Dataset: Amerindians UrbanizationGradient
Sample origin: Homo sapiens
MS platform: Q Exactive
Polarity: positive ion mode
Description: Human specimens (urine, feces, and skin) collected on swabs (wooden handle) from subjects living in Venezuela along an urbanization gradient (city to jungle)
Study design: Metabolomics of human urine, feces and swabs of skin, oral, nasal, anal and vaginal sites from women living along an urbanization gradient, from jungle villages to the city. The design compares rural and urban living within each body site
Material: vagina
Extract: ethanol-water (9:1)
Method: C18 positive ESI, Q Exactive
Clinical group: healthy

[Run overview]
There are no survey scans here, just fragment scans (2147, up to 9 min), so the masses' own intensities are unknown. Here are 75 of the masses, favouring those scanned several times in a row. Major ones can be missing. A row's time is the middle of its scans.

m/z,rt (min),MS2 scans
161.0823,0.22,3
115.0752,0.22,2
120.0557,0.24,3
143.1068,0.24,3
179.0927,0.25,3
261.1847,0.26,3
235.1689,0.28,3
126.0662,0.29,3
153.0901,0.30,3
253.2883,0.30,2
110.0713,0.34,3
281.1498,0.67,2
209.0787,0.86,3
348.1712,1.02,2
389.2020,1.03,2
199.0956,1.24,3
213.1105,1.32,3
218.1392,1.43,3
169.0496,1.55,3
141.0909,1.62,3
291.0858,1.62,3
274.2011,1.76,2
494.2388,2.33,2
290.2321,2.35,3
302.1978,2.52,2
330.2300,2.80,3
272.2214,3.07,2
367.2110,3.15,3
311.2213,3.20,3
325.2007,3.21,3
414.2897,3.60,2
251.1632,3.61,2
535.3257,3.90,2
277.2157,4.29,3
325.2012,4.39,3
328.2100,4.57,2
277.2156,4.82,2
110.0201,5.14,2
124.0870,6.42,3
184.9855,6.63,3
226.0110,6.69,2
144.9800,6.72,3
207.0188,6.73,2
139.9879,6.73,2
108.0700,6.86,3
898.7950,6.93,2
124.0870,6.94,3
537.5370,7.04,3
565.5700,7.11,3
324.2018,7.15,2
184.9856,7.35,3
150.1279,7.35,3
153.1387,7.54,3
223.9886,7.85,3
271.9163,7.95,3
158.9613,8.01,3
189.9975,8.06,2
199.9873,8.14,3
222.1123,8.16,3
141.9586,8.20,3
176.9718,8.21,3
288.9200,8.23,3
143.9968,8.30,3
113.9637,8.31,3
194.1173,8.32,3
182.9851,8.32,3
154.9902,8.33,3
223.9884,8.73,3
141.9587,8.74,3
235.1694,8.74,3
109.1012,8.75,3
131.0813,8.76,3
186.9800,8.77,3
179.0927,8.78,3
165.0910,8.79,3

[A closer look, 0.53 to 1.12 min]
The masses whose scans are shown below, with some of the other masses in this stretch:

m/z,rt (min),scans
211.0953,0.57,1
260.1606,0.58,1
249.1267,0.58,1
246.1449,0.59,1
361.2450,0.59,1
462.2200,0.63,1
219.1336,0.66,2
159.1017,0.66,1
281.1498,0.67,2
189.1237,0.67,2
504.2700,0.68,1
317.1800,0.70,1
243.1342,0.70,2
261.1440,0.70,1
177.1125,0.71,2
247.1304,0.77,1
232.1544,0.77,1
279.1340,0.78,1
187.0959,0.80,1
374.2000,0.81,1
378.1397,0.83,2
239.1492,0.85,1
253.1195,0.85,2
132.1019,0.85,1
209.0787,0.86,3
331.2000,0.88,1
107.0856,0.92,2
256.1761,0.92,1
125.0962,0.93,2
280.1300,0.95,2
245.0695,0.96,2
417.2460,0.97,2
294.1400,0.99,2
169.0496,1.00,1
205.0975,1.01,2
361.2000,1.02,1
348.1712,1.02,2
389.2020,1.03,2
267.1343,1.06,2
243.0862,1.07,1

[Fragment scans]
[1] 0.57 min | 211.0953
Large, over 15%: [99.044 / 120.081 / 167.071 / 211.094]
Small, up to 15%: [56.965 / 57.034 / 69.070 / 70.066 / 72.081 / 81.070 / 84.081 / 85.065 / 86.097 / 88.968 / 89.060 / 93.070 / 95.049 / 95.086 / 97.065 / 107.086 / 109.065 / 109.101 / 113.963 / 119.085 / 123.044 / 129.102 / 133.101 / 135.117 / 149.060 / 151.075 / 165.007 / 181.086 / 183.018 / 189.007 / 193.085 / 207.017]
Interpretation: Losses from the precursor: H2O to 193.085, CH2O to 181.086, C2H4O2 to 151.075. Small ions: 135.117 C10H15+, 120.081 C8H10N+, 119.085 C9H11+, 109.101 C8H13+, 109.065 C7H9O+, 107.086 C8H11+, 95.086 C7H11+, 93.070 C7H9+, 89.060 C4H9O2+, 81.070 C6H9+, 72.081 C4H10N+, 70.066 C4H8N+, 69.070 C5H9+, 57.034 C3H5O+. Commonly read as 120.081 (phenylalanine immonium), 89.060 (polyethylene glycol unit), 70.066 (proline immonium), though other structures fit. Formula: undetermined. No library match.

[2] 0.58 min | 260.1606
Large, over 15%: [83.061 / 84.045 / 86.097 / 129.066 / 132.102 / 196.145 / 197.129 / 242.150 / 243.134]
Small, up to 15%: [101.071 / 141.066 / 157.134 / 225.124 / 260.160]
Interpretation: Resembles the [M+H]+ spectrum of gamma-Glutamylleucine (CC(C)CC(NC(=O)CCC(N)C(=O)O)C(=O)O, m/z 261.1445); the precursor differs by +HN -O. (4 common, 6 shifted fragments) Likely C11H21N3O4, observed as [M+H]+. The scaffold is a hypothesis.
Assigned peaks: 83.061 C4H7N2+ | 84.045 C4H6NO+ | 86.097 C5H12N+ | 101.071 C4H9N2O+ | 129.066 C5H9N2O2+ | 132.102 C6H14NO2+ | 141.066 C6H9N2O2+ | 197.129 C10H17N2O2+ (CH5NO2 lost) | 242.150 C11H20N3O3+ (H2O lost) | 243.134 C11H19N2O4+ (NH3 lost) | 260.160 precursor

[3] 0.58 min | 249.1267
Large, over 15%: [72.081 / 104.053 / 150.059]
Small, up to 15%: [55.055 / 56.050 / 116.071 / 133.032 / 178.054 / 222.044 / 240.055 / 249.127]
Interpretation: Level 2: C10H20N2O3S | [M+H]+ | CSCCC(NC(=O)C(N)C(C)C)C(=O)O.
Assigned peaks: 55.055 C4H7+ | 56.050 C3H6N+ | 72.081 C4H10N+ valine immonium | 104.053 C4H10NS+ | 133.032 C5H9O2S+ | 150.059 C5H12NO2S+ (C5H9NO lost) | 249.127 precursor

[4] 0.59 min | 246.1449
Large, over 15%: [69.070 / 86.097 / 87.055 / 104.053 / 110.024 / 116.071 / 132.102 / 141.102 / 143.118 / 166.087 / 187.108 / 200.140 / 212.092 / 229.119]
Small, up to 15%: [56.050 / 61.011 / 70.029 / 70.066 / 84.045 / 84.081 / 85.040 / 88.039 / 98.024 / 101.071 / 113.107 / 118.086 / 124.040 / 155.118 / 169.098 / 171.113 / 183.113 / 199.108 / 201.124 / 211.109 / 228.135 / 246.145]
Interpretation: Likely formula C10H19N3O4 ([M+H]+, ion C10H20N3O4+). (p = 0.97). Likely class: Carboxylic acids and derivatives.
Assigned peaks: 56.050 C3H6N+ | 69.070 C5H9+ | 70.029 C3H4NO+ | 70.066 C4H8N+ | 84.081 C5H10N+ | 85.040 C3H5N2O+ | 86.097 C5H12N+ | 87.055 C3H7N2O+ | 88.039 C3H6NO2+ | 98.024 C4H4NO2+ | 110.024 C5H4NO2+ | 113.107 C6H13N2+ | 116.071 C5H10NO2+ | 118.086 C5H12NO2+ | 124.040 C6H6NO2+ | 132.102 C6H14NO2+ | 141.102 C7H13N2O+ | 143.118 C7H15N2O+ | 155.118 C8H15N2O+ (C2H5NO3 lost) | 166.087 C9H12NO2+ | 169.098 C8H13N2O2+ (C2H7NO2 lost) | 171.113 C8H15N2O2+ (C2H5NO2 lost) | 183.113 C9H15N2O2+ (CH5NO2 lost) | 187.108 C8H15N2O3+ (C2H5NO lost) | 199.108 C9H15N2O3+ (CH5NO lost) | 200.140 C9H18N3O2+ (CH2O2 lost) | 201.124 C9H17N2O3+ (CH3NO lost) | 211.109 C10H15N2O3+ (H2O + NH3 lost) | 228.135 C10H18N3O3+ (H2O lost) | 229.119 C10H17N2O4+ (NH3 lost) | 246.145 precursor
Candidates for C10H19N3O4 [M+H]+, with the chance of each: Asparaginyl-Isoleucine, CCC(C)C(NC(=O)C(N)CC(N)=O)C(=O)O: 18% | Asn-Leu, CC(C)CC(NC(=O)C(N)CC(N)=O)C(=O)O: 4% | other: 78%

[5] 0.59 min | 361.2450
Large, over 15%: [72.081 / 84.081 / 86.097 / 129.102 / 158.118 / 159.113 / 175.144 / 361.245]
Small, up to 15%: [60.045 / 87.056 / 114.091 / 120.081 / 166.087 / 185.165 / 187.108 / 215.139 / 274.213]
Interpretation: Likely formula C16H32N4O5 ([M+H]+, ion C16H33N4O5+). (p = 0.95).
Assigned peaks: 60.045 C2H6NO+ | 72.081 C4H10N+ | 84.081 C5H10N+ | 86.097 C5H12N+ | 87.056 C3H7N2O+ | 114.091 C6H12NO+ | 120.081 C8H10N+ | 129.102 C6H13N2O+ | 158.118 C8H16NO2+ | 159.113 C7H15N2O2+ | 166.087 C9H12NO2+ | 175.144 C8H19N2O2+ | 187.108 C8H15N2O3+ | 215.139 C10H19N2O3+ | 274.213 C13H28N3O3+ (C3H5NO2 lost) | 361.245 precursor

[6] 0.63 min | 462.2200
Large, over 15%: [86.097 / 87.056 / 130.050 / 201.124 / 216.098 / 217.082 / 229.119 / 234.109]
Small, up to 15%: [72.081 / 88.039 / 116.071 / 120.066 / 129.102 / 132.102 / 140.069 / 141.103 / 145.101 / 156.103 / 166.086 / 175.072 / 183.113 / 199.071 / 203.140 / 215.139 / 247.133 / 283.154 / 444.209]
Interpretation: Likely formula C18H31N5O9 ([M+H]+, ion C18H32N5O9+). (p = 0.99). Likely class: Polypeptides.
Assigned peaks: 72.081 C4H10N+ | 86.097 C5H12N+ | 87.056 C3H7N2O+ | 88.039 C3H6NO2+ | 116.071 C5H10NO2+ | 120.066 C4H10NO3+ | 130.050 C5H8NO3+ | 132.102 C6H14NO2+ | 141.103 C7H13N2O+ | 145.101 C11H13+ | 156.103 C8H14NO2+ | 183.113 C9H15N2O2+ | 199.071 C8H11N2O4+ | 201.124 C9H17N2O3+ | 203.140 C9H19N2O3+ | 216.098 C8H14N3O4+ | 217.082 C8H13N2O5+ | 229.119 C10H17N2O4+ | 234.109 C8H16N3O5+ | 247.133 C15H19O3+ | 444.209 C18H30N5O8+ (H2O lost)

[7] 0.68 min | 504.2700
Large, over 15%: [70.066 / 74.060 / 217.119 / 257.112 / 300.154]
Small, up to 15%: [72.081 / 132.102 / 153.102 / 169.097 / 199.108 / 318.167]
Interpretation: Likely formula C21H37N5O9 ([M+H]+, ion C21H38N5O9+). (p = 0.98). Likely class: Polypeptides.
Assigned peaks: 70.066 C4H8N+ | 72.081 C4H10N+ | 74.060 C3H8NO+ | 169.097 C8H13N2O2+ | 199.108 C9H15N2O3+ | 217.119 C9H17N2O4+ | 300.154 C13H22N3O5+ | 318.167 C13H24N3O6+
Candidates for C21H37N5O9 [M+H]+, with the chance of each: CC(C)C(N)C(=O)NC(CO)C(=O)NC(C(=O)N1CCCC1C(=O)NC(C(=O)O)C(C)O)C(C)O (in silico): 11% | other: 89%

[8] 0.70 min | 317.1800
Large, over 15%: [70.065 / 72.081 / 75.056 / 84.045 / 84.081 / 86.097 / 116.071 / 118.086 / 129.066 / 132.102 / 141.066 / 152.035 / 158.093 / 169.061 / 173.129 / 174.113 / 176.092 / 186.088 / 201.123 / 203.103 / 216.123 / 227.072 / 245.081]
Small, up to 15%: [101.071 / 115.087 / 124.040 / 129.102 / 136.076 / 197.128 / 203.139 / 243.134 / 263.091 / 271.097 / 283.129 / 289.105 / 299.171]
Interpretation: Likely formula C13H24N4O5 ([M+H]+, ion C13H25N4O5+). (p = 0.95).
Assigned peaks: 70.065 C4H8N+ | 72.081 C4H10N+ | 75.056 C2H7N2O+ | 84.045 C4H6NO+ | 84.081 C5H10N+ | 86.097 C5H12N+ | 101.071 C4H9N2O+ | 115.087 C5H11N2O+ | 116.071 C5H10NO2+ | 118.086 C5H12NO2+ | 124.040 C6H6NO2+ | 129.066 C5H9N2O2+ | 129.102 C6H13N2O+ | 132.102 C6H14NO2+ | 136.076 C8H10NO+ | 141.066 C6H9N2O2+ | 152.035 C7H6NO3+ | 158.093 C6H12N3O2+ | 169.061 C7H9N2O3+ | 173.129 C8H17N2O2+ | 174.113 C8H16NO3+ | 176.092 C7H14NO4+ | 186.088 C7H12N3O3+ | 197.128 C10H17N2O2+ | 201.123 C9H17N2O3+ | 203.103 C8H15N2O4+ | 203.139 C9H19N2O3+ | 216.123 C10H18NO4+ | 243.134 C11H19N2O4+ (C2H6N2O lost) | 299.171 C13H23N4O4+ (H2O lost)

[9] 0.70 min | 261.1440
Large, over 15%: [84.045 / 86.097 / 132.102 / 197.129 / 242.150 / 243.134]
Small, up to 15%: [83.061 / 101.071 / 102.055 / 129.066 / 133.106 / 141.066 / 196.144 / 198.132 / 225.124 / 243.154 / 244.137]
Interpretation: Likely formula C11H20N2O5 ([M+H]+, ion C11H21N2O5+). (p = 1.00). Likely class: Carboxylic acids and derivatives.
Assigned peaks: 83.061 C4H7N2+ | 84.045 C4H6NO+ | 86.097 C5H12N+ | 102.055 C4H8NO2+ | 129.066 C5H9N2O2+ | 132.102 C6H14NO2+ | 141.066 C6H9N2O2+ | 197.129 C10H17N2O2+ (CH2O2 + H2O lost) | 225.124 C11H17N2O3+ (2 H2O lost) | 243.134 C11H19N2O4+ (H2O lost)
Candidates for C11H20N2O5 [M+H]+, with the chance of each: glutamylisoleucine, CCC(C)C(NC(=O)C(N)CCC(=O)O)C(=O)O: 43% | Glu-Leu, CC(C)CC(NC(=O)C(N)CCC(=O)O)C(=O)O: 3% | gamma-Glu-Ile, CCC(C)C(NC(=O)CCC(N)C(=O)O)C(=O)O: 3% | other: 51%

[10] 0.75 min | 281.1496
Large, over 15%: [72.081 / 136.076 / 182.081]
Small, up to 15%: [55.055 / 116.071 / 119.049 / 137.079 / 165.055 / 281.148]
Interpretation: [M+H]+, C14H20N2O4, CC(C)C(N)C(=O)NC(Cc1ccc(O)cc1)C(=O)O, Val-Tyr [level 2]. Belongs to Carboxylic acids and derivatives.
Assigned peaks: 55.055 C4H7+ | 72.081 C4H10N+ valine immonium | 119.049 C8H7O+ | 136.076 C8H10NO+ tyrosine immonium | 165.055 C9H9O3+ | 182.081 C9H12NO3+ (C5H9NO lost) | 281.148 precursor

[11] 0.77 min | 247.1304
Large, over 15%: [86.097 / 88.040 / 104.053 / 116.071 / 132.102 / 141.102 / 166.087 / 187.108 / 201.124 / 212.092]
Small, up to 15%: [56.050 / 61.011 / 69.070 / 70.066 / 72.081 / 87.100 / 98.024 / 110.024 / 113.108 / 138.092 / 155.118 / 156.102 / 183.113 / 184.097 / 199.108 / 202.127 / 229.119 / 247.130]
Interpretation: [M+H]+ of aspartylleucine (C10H18N2O5); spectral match. CC(C)CC(NC(=O)C(N)CC(=O)O)C(=O)O Regioisomers cannot be ruled out by MS2. (Organic acids and derivatives / Carboxylic acids and derivatives).
Assigned peaks: 56.050 C3H6N+ | 69.070 C5H9+ | 70.066 C4H8N+ | 72.081 C4H10N+ | 86.097 C5H12N+ | 88.040 C3H6NO2+ | 98.024 C4H4NO2+ | 110.024 C5H4NO2+ | 113.108 C6H13N2+ | 116.071 C5H10NO2+ | 132.102 C6H14NO2+ | 141.102 C7H13N2O+ | 155.118 C8H15N2O+ (C2H4O4 lost) | 156.102 C8H14NO2+ (C2H5NO3 lost) | 166.087 C9H12NO2+ | 183.113 C9H15N2O2+ (CH2O2 + H2O lost) | 184.097 C9H14NO3+ (CH5NO2 lost) | 187.108 C8H15N2O3+ (C2H4O2 lost) | 201.124 C9H17N2O3+ (CH2O2 lost) | 212.092 C10H14NO4+ (H2O + NH3 lost) | 229.119 C10H17N2O4+ (H2O lost) | 247.130 precursor

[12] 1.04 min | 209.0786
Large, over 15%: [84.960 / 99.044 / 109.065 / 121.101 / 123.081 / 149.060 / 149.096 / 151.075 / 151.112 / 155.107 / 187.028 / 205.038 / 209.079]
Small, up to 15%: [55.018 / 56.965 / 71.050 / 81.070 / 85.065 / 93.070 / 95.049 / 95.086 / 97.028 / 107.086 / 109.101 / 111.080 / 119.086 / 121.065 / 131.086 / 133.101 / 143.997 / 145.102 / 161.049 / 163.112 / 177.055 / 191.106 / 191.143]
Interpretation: Ion formula C9H14NaO4+; adduct and structure open. This ion alone may not settle the call.

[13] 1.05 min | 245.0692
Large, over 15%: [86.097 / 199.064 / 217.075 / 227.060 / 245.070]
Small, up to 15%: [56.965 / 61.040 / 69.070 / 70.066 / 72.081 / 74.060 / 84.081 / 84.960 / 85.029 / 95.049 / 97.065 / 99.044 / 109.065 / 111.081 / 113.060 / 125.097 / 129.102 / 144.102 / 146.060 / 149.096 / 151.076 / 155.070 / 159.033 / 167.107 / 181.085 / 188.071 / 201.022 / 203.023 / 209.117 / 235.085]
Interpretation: Losses from the precursor: H2O to 227.060, CO to 217.075, CH2O2 to 199.064. Small ions: 86.097 C5H12N+, 85.029 C4H5O2+, 84.081 C5H10N+, 74.060 C3H8NO+, 72.081 C4H10N+, 70.066 C4H8N+. Commonly read as 86.097 (leucine or isoleucine immonium), though other structures fit. Formula candidates: C10H14ClN2O3+, score 0.41. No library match.

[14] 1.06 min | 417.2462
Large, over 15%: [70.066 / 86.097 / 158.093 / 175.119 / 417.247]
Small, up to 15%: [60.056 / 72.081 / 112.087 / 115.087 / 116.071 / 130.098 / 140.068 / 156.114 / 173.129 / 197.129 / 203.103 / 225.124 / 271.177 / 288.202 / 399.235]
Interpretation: Likely formula C17H32N6O6 ([M+H]+, ion C17H33N6O6+). (p = 0.97). Likely class: Polypeptides.
Assigned peaks: 70.066 C4H8N+ | 72.081 C4H10N+ | 86.097 C5H12N+ | 112.087 C5H10N3+ | 115.087 C5H11N2O+ | 116.071 C5H10NO2+ | 156.114 C7H14N3O+ | 158.093 C6H12N3O2+ | 173.129 C8H17N2O2+ | 175.119 C6H15N4O2+ | 197.129 C10H17N2O2+ | 225.124 C11H17N2O3+ | 271.177 C12H23N4O3+ | 288.202 C12H26N5O3+ | 399.235 C17H31N6O5+ (H2O lost) | 417.247 precursor

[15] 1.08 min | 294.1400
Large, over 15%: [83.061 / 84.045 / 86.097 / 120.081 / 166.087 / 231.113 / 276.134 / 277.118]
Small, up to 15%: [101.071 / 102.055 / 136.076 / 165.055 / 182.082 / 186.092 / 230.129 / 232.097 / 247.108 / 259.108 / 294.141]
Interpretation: Small ions: 101.071 C4H9N2O+, 86.097 C5H12N+, 84.045 C4H6NO+, 83.061 C4H7N2+. Commonly read as 86.097 (leucine or isoleucine immonium), 84.045 (glutamate or glutamine fragment), though other structures fit. Formula: undetermined. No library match.

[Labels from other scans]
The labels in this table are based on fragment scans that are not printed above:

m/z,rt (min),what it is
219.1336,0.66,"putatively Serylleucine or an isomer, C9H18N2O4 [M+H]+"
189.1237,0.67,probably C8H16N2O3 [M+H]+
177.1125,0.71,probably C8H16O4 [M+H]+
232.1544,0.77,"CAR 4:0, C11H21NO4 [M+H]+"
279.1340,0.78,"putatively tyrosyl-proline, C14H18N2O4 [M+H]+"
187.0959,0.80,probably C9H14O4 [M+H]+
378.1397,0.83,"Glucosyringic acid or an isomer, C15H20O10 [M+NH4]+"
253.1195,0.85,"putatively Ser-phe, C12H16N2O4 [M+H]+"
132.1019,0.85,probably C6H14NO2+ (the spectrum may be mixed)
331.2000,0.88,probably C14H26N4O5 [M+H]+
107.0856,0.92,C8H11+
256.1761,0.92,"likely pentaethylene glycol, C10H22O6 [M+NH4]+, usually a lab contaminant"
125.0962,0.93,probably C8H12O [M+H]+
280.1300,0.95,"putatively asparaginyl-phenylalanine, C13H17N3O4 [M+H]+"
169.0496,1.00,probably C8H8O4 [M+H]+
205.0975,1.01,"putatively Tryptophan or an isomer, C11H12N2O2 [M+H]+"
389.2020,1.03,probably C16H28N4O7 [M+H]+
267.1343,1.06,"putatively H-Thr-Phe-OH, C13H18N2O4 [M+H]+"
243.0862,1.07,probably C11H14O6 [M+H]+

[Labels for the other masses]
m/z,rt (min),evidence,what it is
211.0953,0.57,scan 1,no label
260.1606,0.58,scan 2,probably C11H21N3O4 [M+H]+
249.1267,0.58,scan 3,"putatively CSCCC(NC(=O)C(N)C(C)C)C(=O)O, C10H20N2O3S [M+H]+"
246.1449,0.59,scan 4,probably C10H19N3O4 [M+H]+
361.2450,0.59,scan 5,probably C16H32N4O5 [M+H]+
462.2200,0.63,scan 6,probably C18H31N5O9 [M+H]+
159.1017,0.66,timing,probably [M+H-H2O]+ of the molecule that gives 177.1125 (C8H16O4)
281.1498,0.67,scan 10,"putatively Val-Tyr, C14H20N2O4 [M+H]+"
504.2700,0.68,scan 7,probably C21H37N5O9 [M+H]+
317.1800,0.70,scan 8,probably C13H24N4O5 [M+H]+
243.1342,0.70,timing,probably [M+H-H2O]+ of the molecule that gives 261.1440 (C11H20N2O5)
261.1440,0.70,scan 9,probably C11H20N2O5 [M+H]+
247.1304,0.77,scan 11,"putatively aspartylleucine or an isomer, C10H18N2O5 [M+H]+"
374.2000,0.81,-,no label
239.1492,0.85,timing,"probably [M+H]+ of the molecule that gives 256.1761 (likely pentaethylene glycol), usually a lab contaminant"
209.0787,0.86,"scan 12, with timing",probably [M+Na]+ of the molecule that gives 187.0959 (C9H14O4)
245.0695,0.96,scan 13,no label
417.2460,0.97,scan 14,probably C17H32N6O6 [M+H]+
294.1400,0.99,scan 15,no label
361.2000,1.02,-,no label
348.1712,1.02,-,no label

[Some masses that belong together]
- At 0.70 min, 2 masses probably come from one molecule, C11H20N2O5: 261.1440 [M+H]+ and 243.1342 [M+H-H2O]+.
- At 0.71 min, 2 masses probably come from one molecule, C8H16O4: 177.1125 [M+H]+ and 159.1017 [M+H-H2O]+.
- At 0.80 min, 2 masses probably come from one molecule, C9H14O4: 187.0959 [M+H]+ and 209.0787 [M+Na]+.
- At 0.92 min, 2 masses probably come from one molecule, likely pentaethylene glycol (C10H22O6), usually a lab contaminant: 256.1761 [M+NH4]+ and 239.1492 [M+H]+.